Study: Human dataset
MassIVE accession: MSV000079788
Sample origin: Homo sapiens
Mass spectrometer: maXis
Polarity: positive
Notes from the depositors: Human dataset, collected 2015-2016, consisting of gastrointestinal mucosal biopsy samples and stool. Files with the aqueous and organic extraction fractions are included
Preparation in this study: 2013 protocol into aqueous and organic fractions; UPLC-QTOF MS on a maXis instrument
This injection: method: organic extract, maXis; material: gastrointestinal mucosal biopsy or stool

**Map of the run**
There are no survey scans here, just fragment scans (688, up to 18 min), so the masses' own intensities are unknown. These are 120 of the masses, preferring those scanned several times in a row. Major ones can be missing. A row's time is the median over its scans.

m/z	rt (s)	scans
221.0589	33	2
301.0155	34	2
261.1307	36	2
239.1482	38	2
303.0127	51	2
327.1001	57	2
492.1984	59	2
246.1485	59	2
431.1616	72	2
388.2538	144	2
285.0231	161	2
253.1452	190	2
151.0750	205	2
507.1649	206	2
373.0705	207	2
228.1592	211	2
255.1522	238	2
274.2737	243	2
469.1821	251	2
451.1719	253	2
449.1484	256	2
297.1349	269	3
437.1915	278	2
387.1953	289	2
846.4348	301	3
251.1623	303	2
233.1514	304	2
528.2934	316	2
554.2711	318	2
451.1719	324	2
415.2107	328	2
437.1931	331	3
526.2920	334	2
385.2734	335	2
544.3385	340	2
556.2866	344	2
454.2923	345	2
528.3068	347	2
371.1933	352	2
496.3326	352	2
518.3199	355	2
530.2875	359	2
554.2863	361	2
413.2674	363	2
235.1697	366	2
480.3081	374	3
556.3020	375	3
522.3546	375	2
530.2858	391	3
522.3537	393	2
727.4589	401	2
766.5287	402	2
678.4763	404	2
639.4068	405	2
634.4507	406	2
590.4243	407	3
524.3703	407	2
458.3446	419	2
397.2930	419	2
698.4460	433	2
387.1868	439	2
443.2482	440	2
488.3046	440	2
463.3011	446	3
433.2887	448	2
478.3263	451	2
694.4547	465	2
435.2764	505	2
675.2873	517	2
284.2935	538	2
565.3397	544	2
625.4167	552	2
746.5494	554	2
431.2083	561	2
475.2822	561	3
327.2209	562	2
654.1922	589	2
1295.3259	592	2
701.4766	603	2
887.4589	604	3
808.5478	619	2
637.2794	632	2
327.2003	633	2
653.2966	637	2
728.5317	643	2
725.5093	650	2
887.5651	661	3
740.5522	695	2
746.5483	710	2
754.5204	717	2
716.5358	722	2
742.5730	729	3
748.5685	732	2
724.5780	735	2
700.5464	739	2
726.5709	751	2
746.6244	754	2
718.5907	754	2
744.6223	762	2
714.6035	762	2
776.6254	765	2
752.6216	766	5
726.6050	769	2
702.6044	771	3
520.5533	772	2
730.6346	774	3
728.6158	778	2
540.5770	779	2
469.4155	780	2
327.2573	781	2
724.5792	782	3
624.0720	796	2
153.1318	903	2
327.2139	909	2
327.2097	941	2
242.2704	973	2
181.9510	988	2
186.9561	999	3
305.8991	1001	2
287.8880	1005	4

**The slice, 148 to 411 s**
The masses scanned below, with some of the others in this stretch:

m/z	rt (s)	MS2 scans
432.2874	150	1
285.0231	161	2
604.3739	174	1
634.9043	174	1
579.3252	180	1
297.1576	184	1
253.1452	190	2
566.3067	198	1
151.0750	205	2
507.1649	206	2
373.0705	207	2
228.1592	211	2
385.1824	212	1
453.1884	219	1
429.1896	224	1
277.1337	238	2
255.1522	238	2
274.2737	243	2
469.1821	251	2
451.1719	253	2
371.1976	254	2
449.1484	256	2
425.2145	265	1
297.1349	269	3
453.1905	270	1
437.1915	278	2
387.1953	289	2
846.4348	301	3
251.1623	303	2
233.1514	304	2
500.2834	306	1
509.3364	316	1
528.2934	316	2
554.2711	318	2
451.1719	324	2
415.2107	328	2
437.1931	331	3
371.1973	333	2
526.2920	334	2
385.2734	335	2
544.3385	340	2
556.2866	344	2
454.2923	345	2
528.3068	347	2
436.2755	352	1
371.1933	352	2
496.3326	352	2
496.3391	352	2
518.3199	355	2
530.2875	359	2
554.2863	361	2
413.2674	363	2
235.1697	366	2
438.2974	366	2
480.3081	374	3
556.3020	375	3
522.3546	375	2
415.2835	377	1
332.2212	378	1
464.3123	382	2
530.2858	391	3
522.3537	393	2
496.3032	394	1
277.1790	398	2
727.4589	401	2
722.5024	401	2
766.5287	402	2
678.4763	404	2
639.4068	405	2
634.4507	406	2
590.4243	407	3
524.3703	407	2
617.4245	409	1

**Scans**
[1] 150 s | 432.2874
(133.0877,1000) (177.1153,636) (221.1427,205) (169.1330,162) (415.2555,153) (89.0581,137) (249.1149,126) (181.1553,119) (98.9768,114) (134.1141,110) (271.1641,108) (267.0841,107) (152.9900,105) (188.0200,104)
Low-mass fragments fit 89.0581 C4H9O2+. No formula scored well. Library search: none.

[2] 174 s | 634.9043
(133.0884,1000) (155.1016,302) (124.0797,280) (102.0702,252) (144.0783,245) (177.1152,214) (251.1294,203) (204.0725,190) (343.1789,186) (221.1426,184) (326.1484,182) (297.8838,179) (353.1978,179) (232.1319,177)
No formula scored well. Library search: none.

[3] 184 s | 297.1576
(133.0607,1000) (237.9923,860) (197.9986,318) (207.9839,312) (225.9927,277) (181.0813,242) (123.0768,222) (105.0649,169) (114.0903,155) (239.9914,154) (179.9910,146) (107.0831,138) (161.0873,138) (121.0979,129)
Low-mass fragments fit 105.0649 C3H9N2O2+. No formula scored well. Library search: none.

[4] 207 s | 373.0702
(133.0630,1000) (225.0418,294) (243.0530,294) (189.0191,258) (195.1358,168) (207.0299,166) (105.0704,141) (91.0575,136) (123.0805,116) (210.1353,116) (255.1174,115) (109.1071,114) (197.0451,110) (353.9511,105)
Low-mass fragments fit 105.0704 C8H9+. No formula scored well. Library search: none.

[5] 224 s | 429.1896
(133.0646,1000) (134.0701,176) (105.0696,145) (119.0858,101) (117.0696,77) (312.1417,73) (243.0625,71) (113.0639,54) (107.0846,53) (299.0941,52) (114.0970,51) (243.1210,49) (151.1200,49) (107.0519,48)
Best ion formula, uncertain: C24H29O7+.

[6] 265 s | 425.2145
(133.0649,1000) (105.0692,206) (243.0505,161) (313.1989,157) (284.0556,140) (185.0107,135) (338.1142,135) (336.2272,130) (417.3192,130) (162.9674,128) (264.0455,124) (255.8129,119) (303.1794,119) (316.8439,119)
No formula scored well. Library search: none.

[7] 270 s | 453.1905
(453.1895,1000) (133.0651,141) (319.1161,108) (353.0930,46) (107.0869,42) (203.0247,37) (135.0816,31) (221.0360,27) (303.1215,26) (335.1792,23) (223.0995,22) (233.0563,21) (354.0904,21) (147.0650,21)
Best ion formula, uncertain: C24H30NaO7+. A better scan would help confirm this.

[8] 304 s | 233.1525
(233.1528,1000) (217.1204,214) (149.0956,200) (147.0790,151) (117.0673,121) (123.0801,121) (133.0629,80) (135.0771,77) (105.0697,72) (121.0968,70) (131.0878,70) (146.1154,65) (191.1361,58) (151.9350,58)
Composition C15H21O2+; not identified further.

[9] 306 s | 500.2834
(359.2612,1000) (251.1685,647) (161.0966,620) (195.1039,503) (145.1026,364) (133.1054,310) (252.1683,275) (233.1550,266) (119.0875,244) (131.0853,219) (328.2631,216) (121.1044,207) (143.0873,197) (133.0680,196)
Low-mass fragments fit 131.0853 C10H11+. No formula scored well. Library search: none.

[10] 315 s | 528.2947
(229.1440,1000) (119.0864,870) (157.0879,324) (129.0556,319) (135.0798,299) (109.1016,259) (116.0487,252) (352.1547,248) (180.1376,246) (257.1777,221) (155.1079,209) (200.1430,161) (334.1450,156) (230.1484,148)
Low-mass fragments fit 119.0864 C9H11+, 109.1016 C8H13+. No formula scored well. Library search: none.

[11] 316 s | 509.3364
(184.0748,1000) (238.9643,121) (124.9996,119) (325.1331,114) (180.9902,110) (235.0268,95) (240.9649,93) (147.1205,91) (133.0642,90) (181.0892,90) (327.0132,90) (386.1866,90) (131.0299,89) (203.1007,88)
Best ion formula, uncertain: C24H50N2O7P+. A better scan would help confirm this.
Possible structures for C24H49N2O7P [M+H]+ (probability):
  CCCCCCCCCCCCCCCC(=O)NC(COP(=O)([O-])OCC[N+](C)(C)C)C(=O)O: 0.25
  none of these: 0.75

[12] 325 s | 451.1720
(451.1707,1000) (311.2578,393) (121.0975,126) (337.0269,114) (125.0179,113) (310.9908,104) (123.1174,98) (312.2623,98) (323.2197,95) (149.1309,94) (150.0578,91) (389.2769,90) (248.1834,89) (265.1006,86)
Best ion formula, uncertain: C24H28NaO7+. This ion alone may not settle the call.

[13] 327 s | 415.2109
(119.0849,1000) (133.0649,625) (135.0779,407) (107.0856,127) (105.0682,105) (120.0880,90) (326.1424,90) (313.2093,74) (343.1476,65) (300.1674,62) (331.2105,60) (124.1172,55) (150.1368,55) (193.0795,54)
C24H31O6+; most likely C24H30O6 as [M+H]+. No structure assigned.
Possible structures for C24H30O6 [M+H]+ (probability):
  Dimethyldibenzylidene sorbitol, Cc1ccc(C2OC3COC(c4ccc(C)c(C)c4)OC3C(C(O)CO)O2)cc1C: 0.10
  CCc1ccc(C2OC3COC(c4ccc(CC)cc4)OC3C(C(O)CO)O2)cc1: 0.06
  none of these: 0.84

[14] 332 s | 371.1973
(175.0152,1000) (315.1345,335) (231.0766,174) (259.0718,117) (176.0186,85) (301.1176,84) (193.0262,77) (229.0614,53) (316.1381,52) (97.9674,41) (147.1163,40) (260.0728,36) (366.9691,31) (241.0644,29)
Precursor loses C4H8 to 315.1345. Best ion formula, uncertain: C19H32O5P+. A better scan would help confirm this.

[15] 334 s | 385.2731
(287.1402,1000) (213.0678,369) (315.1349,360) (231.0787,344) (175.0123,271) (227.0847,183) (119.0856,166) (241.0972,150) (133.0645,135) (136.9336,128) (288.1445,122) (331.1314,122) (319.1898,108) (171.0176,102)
Best ion formula, uncertain: C25H37O3+. Some main peaks are unassigned, so the spectrum may be mixed.

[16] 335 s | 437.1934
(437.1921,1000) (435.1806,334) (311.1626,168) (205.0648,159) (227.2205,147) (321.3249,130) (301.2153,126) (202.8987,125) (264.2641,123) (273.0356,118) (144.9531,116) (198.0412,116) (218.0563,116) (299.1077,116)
Appears at about the same time as scan 13, and the two masses fit one molecule, C24H30O6, as [M+H]+ there and [M+Na]+ here. That would make the ion C24H30NaO6+.

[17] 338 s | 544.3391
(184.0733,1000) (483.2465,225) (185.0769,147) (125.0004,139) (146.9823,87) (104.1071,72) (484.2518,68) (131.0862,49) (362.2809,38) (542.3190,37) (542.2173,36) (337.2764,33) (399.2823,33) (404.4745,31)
Probably LPC 20:4, C28H50NO7P, as [M+H]+.

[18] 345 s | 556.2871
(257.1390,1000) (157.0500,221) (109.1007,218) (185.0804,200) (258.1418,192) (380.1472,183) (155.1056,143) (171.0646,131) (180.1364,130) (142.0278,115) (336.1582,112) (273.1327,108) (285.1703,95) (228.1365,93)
Low-mass fragments fit 109.1007 C8H13+. Candidate ion formulas, none certain: C24H47NO11P+, score 0.16; C31H42NO8+, score 0.09. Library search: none.

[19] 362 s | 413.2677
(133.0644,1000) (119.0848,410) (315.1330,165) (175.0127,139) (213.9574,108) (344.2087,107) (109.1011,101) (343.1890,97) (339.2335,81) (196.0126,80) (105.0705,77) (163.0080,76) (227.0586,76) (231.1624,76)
Best ion formula, uncertain: C26H37O4+.
Possible structures for C26H36O4 [M+H]+ (probability):
  C=C1C2C(CO)CC(C(=O)CCc3ccccc3)(C2(O)OC)C1(C)C1CCCCC1: 0.19
  none of these: 0.81

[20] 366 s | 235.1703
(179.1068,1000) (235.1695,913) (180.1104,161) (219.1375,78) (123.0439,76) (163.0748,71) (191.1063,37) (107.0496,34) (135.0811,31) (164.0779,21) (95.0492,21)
Precursor loses C4H8 to 179.1068. [M+H]+ of C15H22O2, probably 3,5-Ditert-butyl-4-hydroxybenzaldehyde, CC(C)(C)c1cc(C=O)cc(C(C)(C)C)c1O.
Possible structures for C15H22O2 [M+H]+ (probability):
  3,5-Ditert-butyl-4-hydroxybenzaldehyde, CC(C)(C)c1cc(C=O)cc(C(C)(C)C)c1O: 0.90
  3,5-Di-tert-butylsalicylaldehyde, CC(C)(C)c1cc(C=O)c(O)c(C(C)(C)C)c1: 0.05
  none of these: 0.05

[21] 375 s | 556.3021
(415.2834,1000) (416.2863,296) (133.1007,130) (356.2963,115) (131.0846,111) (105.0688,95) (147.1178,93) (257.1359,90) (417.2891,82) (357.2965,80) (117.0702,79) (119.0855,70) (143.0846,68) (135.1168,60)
Precursor loses C2H8NO4P to 415.2834. Best ion formula, uncertain: C28H47NO8P+.

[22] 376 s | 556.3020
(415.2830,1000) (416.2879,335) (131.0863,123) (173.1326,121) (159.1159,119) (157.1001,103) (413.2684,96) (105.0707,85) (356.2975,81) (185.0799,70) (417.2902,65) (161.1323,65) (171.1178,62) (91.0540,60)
Precursor loses C2H8NO4P to 415.2830. Best ion formula, uncertain: C28H47NO8P+.

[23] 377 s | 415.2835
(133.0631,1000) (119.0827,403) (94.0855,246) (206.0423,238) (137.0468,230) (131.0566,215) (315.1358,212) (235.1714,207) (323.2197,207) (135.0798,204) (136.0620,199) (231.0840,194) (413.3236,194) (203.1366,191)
Composition C24H40NaO4+; not identified further. A better scan would help confirm this. Some main peaks are unassigned, so the spectrum may be mixed.

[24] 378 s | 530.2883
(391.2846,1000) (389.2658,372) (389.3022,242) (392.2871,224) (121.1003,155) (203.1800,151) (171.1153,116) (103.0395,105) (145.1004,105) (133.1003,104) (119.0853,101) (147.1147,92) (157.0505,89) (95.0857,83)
Low-mass fragments fit 119.0853 C9H11+, 95.0857 C7H11+. No formula scored well. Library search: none.

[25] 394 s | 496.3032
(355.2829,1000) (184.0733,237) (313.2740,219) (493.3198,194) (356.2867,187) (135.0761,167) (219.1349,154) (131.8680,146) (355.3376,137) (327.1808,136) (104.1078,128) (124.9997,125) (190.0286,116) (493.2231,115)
Precursor loses C2H8NO4P to 355.2829. Best ion formula, uncertain: C23H47NO8P+. Likely class: Glycerophospholipids.

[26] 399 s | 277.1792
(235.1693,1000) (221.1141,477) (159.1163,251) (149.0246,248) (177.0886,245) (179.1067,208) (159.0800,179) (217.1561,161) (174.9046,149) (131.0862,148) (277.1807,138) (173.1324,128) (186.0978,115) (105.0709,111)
Precursor loses C2H2O to 235.1693. C17H25O3+; most likely C17H24O3 as [M+H]+. No structure assigned.
Possible structures for C17H24O3 [M+H]+ (probability):
  CC(=O)Oc1c(C)cc2c(c1O)C(C)CCC2C(C)C: 0.06
  (3,6-ditert-butyl-2-formylphenyl) acetate, CC(=O)Oc1c(C(C)(C)C)ccc(C(C)(C)C)c1C=O: 0.04
  none of these: 0.90

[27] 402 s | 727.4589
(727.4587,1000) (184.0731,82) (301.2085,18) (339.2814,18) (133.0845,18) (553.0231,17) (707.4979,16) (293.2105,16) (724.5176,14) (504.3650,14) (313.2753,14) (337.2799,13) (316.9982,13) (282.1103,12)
No formula scored well. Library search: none.

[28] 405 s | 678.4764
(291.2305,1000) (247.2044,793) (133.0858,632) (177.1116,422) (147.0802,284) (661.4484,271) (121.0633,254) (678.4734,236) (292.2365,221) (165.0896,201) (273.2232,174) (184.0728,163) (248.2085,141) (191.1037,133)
Precursor loses NH3 to 661.4484. Tentatively CCCCCCCCCc1ccc(OCCOCCOCCOCCOCCOCCOCCOCCOCCOCCO)cc1 or a related isomer (C35H64O11, [M+NH4]+).
Possible structures for C35H64O11 [M+NH4]+ (probability):
  CCCCCCCCCc1ccc(OCCOCCOCCOCCOCCOCCOCCOCCOCCOCCO)cc1: 0.27
  CCCCCCC(C)(C)c1ccc(OCCOCCOCCOCCOCCOCCOCCOCCOCCOCCO)cc1: 0.16
  CC(C)CC(C)CC(C)c1ccc(OCCOCCOCCOCCOCCOCCOCCOCCOCCOCCO)cc1: 0.04
  none of these: 0.53

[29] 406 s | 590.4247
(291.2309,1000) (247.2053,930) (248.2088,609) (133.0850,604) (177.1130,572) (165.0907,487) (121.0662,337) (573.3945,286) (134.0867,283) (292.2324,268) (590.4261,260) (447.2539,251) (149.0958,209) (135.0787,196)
Precursor loses NH3 to 573.3945. Tentatively CCCCCCCCCc1ccc(OCCOCCOCCOCCOCCOCCOCCOCCO)cc1 or a related isomer (C31H56O9, [M+NH4]+).
Possible structures for C31H56O9 [M+NH4]+ (probability):
  CCCCCCC(C)(C)c1ccc(OCCOCCOCCOCCOCCOCCOCCOCCO)cc1: 0.19
  CCCCCCCCCc1ccc(OCCOCCOCCOCCOCCOCCOCCOCCO)cc1: 0.19
  none of these: 0.62

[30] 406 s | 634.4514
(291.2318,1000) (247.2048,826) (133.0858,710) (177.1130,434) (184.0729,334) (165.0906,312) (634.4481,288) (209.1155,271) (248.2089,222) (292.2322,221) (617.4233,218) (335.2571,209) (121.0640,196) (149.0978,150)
Precursor loses NH3 to 617.4233. No formula scored well. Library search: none.

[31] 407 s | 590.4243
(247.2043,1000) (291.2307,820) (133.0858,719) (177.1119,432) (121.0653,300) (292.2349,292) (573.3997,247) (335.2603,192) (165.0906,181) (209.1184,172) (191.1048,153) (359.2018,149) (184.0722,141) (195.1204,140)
Precursor loses NH3 to 573.3997. Tentatively CCCCCCCCCc1ccc(OCCOCCOCCOCCOCCOCCOCCOCCO)cc1 or a related isomer (C31H56O9, [M+NH4]+).
Possible structures for C31H56O9 [M+NH4]+ (probability):
  CCCCCCCCCc1ccc(OCCOCCOCCOCCOCCOCCOCCOCCO)cc1: 0.36
  CCCCCCC(C)(C)c1ccc(OCCOCCOCCOCCOCCOCCOCCOCCO)cc1: 0.13
  CCC(C)CCC(CC)c1ccc(OCCOCCOCCOCCOCCOCCOCCOCCO)cc1: 0.03
  none of these: 0.48

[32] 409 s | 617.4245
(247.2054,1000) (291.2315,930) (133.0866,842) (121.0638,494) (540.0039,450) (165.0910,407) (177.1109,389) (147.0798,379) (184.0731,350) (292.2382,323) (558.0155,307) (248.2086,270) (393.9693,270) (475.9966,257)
No formula scored well. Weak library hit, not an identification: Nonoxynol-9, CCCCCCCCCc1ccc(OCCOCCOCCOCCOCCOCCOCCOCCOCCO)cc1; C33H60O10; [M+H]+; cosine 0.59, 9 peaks.

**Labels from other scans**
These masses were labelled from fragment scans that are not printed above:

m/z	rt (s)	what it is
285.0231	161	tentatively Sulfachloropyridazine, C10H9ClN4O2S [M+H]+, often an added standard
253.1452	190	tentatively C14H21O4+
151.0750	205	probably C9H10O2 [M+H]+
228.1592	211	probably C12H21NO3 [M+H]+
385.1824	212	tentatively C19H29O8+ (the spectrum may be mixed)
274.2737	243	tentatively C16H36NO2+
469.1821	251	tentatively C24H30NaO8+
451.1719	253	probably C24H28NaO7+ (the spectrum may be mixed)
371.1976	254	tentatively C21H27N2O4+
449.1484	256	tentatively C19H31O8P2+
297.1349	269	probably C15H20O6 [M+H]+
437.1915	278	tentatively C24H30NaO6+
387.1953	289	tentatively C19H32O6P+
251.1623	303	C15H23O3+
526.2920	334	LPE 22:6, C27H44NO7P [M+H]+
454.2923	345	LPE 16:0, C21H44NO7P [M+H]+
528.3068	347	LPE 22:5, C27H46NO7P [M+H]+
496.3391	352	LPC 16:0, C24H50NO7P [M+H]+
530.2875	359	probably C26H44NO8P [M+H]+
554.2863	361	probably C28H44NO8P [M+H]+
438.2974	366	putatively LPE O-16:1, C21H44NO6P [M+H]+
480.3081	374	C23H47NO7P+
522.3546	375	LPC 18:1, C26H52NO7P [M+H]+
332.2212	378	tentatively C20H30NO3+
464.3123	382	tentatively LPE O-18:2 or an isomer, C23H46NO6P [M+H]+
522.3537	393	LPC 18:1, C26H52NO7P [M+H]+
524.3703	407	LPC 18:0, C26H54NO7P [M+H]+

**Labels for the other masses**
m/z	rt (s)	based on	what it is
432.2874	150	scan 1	unknown
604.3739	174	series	likely a PEG-type polymer or detergent, in a series 44.026 Da apart in neutral mass
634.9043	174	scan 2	unknown
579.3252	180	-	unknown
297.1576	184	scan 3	unknown
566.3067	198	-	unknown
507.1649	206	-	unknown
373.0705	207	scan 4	unknown
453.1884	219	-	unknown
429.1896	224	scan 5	tentatively C24H29O7+
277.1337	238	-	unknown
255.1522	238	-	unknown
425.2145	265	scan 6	unknown
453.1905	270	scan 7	tentatively C24H30NaO7+
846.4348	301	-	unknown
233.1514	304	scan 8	probably C15H21O2+
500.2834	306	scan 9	unknown
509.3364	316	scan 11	tentatively C24H50N2O7P+
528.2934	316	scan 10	unknown
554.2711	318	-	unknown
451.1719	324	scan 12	tentatively C24H28NaO7+
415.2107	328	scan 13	probably C24H30O6 [M+H]+
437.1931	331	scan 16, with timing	probably [M+Na]+ of the molecule that gives 415.2107 (C24H30O6)
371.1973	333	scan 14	tentatively C19H32O5P+
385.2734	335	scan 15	tentatively C25H37O3+ (the spectrum may be mixed)
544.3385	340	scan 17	likely LPC 20:4, C28H50NO7P [M+H]+
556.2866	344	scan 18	unknown
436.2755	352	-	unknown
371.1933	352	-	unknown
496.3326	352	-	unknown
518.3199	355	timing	probably [M+Na]+ of the molecule that gives 496.3391 (LPC 16:0)
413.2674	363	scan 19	tentatively C26H37O4+
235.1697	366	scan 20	likely 3,5-Ditert-butyl-4-hydroxybenzaldehyde, C15H22O2 [M+H]+, usually a lab contaminant
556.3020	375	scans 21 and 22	tentatively C28H47NO8P+
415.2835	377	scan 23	probably C24H40NaO4+ (the spectrum may be mixed)
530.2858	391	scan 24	unknown
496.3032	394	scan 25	tentatively C23H47NO8P+
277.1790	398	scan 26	probably C17H24O3 [M+H]+
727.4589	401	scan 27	unknown
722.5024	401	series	likely a PEG-type polymer or detergent, in a series 44.026 Da apart in neutral mass
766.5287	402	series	likely a PEG-type polymer or detergent, in a series 44.026 Da apart in neutral mass
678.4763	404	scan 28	tentatively CCCCCCCCCc1ccc(OCCOCCOCCOCCOCCOCCOCCOCCOCCOCCO)cc1 or an isomer, C35H64O11 [M+NH4]+, usually a lab contaminant
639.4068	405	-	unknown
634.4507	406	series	likely a PEG-type polymer or detergent, in a series 44.026 Da apart in neutral mass
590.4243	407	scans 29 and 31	tentatively CCCCCCCCCc1ccc(OCCOCCOCCOCCOCCOCCOCCOCCO)cc1 or an isomer, C31H56O9 [M+NH4]+, usually a lab contaminant
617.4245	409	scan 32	unknown

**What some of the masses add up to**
- At 328 s, 2 masses probably come from one molecule, C24H30O6: 415.2107 [M+H]+ and 437.1931 [M+Na]+.
- At 352 s, 2 masses probably come from one molecule, LPC 16:0 (C24H50NO7P): 496.3391 [M+H]+ and 518.3199 [M+Na]+.